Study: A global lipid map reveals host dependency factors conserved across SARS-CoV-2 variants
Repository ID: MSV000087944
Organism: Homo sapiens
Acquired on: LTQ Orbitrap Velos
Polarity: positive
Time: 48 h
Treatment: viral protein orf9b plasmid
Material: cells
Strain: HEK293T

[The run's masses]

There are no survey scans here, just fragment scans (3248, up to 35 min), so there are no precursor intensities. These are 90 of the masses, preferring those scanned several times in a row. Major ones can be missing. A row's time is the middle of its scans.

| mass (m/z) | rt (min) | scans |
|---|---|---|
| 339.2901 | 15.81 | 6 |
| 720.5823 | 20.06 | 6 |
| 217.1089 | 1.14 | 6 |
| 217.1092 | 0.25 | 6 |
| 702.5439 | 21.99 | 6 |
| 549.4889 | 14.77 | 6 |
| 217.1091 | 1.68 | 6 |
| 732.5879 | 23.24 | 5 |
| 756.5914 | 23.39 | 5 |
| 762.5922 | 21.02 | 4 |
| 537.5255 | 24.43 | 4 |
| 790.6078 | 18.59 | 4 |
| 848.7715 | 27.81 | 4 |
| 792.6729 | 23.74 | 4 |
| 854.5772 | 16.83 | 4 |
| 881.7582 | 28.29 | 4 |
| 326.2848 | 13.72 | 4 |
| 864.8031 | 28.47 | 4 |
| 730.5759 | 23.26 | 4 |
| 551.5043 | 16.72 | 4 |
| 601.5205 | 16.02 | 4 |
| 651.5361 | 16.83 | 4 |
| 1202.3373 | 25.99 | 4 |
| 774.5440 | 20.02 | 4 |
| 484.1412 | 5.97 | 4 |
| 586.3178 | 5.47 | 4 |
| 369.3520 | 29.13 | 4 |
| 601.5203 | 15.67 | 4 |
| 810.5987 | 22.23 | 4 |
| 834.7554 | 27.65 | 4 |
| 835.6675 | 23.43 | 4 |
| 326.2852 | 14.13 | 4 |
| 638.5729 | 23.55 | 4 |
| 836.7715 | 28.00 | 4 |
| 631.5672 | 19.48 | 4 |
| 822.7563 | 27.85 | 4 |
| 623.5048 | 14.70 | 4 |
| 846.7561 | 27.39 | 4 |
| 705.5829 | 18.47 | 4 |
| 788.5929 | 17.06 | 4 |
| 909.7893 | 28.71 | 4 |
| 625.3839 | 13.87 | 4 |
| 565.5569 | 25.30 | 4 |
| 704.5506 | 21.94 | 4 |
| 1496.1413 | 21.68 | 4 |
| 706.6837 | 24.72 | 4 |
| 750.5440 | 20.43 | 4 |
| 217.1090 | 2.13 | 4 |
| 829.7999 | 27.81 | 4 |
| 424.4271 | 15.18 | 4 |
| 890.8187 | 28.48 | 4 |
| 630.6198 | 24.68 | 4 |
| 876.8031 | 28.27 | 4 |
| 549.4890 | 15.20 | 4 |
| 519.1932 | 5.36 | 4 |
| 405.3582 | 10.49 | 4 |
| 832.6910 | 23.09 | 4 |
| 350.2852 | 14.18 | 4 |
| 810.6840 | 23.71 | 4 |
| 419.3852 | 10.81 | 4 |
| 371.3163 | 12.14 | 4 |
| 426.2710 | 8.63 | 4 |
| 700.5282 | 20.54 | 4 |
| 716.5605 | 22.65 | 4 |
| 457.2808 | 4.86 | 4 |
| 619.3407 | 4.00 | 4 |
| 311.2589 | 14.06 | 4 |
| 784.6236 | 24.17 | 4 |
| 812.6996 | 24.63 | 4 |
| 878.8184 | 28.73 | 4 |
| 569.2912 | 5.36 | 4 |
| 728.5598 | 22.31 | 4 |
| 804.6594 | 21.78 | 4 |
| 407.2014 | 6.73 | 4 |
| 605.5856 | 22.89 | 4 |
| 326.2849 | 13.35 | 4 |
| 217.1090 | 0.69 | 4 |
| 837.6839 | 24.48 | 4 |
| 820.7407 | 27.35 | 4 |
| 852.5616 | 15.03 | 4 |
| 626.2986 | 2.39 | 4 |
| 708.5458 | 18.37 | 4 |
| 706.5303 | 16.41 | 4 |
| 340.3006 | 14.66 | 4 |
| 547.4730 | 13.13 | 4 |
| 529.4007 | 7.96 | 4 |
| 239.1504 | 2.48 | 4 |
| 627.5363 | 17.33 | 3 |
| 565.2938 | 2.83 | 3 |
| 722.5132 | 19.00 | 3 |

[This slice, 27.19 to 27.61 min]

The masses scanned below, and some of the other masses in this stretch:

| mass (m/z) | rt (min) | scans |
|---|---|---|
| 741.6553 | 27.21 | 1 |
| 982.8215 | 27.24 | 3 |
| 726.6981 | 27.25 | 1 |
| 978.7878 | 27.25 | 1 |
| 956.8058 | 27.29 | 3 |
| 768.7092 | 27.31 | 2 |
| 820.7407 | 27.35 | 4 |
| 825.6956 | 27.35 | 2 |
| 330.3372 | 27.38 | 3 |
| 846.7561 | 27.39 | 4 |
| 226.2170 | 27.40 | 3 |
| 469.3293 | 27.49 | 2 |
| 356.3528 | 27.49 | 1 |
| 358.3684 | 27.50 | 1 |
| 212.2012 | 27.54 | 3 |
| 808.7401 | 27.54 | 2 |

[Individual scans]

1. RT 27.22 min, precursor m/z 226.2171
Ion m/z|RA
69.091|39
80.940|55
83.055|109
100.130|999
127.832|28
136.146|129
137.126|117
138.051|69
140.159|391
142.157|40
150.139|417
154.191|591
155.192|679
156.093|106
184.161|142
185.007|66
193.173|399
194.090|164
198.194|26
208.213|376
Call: Ion formula probably C14H28NO+. This scan alone may not settle the call. Much of the strong signal is not assigned to this ion.

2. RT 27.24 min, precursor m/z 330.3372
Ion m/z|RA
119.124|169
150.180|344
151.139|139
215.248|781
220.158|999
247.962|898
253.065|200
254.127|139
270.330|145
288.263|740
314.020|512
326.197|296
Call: Ion formula probably C20H44NO2+. Much of the strong signal is not assigned to this ion.

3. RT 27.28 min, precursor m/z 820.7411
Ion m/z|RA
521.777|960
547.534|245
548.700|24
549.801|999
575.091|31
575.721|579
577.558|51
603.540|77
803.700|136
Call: Ion formula probably C51H98NO6+. This scan alone may not settle the call. Much of the strong signal is not assigned to this ion.

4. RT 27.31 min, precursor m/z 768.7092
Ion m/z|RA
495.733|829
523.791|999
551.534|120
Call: Ion formula probably C47H94NO6+. This scan alone may not settle the call. Much of the strong signal is not assigned to this ion.

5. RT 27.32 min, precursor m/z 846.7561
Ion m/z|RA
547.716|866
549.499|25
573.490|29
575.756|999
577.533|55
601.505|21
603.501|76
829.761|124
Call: Ion formula probably C53H100NO6+. This scan alone may not settle the call.

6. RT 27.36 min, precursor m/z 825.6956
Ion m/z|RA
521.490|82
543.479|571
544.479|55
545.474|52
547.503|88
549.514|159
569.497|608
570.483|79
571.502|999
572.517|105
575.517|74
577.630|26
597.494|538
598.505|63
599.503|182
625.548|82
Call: Composition C51H94NaO6+; not identified further. This scan alone may not settle the call.

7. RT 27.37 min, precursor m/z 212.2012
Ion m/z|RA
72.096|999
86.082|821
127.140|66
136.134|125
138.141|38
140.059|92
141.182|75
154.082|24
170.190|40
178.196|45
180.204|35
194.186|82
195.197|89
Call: Ion formula probably C13H26NO+. Much of the strong signal is not assigned to this ion.

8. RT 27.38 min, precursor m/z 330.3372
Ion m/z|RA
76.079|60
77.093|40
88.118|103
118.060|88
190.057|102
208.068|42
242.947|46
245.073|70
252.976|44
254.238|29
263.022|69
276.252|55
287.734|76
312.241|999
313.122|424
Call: Ion formula probably C20H44NO2+. Much of the strong signal is not assigned to this ion.

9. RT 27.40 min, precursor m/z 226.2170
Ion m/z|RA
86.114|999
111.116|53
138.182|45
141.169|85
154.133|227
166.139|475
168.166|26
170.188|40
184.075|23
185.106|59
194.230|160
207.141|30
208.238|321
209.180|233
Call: Ion formula probably C14H28NO+. This scan alone may not settle the call. Much of the strong signal is not assigned to this ion.

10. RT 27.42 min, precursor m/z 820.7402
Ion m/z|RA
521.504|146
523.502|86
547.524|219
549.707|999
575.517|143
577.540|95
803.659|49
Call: Composition C51H98NO6+; not identified further. This scan alone may not settle the call.

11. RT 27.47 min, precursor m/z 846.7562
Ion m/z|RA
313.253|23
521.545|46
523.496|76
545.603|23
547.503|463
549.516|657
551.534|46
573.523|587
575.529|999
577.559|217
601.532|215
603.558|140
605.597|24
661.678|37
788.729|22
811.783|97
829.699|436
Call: Ion formula probably C53H100NO6+.

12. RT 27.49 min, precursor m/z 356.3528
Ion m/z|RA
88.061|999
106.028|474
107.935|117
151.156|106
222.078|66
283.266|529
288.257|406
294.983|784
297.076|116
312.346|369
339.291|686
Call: Ion formula probably C22H46NO2+. Much of the strong signal is not assigned to this ion.

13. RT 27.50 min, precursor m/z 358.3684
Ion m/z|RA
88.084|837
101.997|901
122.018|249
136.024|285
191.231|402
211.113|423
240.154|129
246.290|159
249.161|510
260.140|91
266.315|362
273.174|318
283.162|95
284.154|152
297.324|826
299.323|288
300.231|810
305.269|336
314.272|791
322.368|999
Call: Ion formula probably C22H48NO2+.

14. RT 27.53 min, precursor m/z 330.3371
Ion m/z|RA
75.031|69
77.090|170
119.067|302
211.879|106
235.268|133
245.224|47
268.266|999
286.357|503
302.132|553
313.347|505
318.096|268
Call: Ion formula probably C20H44NO2+. Much of the strong signal is not assigned to this ion.

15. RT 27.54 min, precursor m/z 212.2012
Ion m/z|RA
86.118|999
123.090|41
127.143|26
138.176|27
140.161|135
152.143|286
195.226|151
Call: Ion formula probably C13H26NO+. Much of the strong signal is not assigned to this ion.

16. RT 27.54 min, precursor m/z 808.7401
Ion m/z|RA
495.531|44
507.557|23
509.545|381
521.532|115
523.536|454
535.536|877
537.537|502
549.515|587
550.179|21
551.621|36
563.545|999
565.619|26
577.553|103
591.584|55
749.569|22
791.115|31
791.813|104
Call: Ion formula probably C50H98NO6+. This scan alone may not settle the call.

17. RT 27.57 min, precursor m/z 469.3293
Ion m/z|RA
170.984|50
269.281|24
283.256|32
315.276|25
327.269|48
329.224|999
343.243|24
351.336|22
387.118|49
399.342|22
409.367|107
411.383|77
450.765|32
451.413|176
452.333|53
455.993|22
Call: Ion formula probably C28H46NaO4+. This scan alone may not settle the call.

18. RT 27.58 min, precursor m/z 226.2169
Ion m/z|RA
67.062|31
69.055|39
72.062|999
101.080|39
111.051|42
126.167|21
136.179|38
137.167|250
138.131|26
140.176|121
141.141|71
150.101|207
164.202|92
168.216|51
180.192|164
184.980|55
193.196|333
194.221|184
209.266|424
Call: Ion formula probably C14H28NO+. This scan alone may not settle the call. Much of the strong signal is not assigned to this ion.

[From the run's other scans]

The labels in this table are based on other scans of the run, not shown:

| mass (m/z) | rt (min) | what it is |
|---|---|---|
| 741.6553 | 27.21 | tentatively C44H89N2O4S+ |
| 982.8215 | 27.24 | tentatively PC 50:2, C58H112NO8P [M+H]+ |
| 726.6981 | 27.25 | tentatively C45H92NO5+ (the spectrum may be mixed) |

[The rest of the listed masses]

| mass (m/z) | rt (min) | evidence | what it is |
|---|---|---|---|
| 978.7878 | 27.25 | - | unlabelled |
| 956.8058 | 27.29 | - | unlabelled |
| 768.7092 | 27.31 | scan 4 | tentatively C47H94NO6+ (the spectrum may be mixed) |
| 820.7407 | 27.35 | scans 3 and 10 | tentatively C51H98NO6+ (the spectrum may be mixed) |
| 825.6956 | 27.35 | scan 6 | probably C51H94NaO6+ |
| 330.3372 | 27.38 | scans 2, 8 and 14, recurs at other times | tentatively C20H44NO2+ (the spectrum may be mixed) (perhaps background, or a peak's tail) |
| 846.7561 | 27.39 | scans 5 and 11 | tentatively C53H100NO6+ |
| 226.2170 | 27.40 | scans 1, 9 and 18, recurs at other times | tentatively C14H28NO+ (the spectrum may be mixed) (perhaps background, or a peak's tail) |
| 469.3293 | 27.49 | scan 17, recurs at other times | tentatively C28H46NaO4+ (perhaps background, or a peak's tail) |
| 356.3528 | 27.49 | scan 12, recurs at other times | tentatively C22H46NO2+ (the spectrum may be mixed) (perhaps background, or a peak's tail) |
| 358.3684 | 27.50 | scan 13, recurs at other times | tentatively C22H48NO2+ (perhaps background, or a peak's tail) |
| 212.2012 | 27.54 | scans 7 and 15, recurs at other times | tentatively C13H26NO+ (the spectrum may be mixed) (perhaps background, or a peak's tail) |
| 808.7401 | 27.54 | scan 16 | tentatively C50H98NO6+ |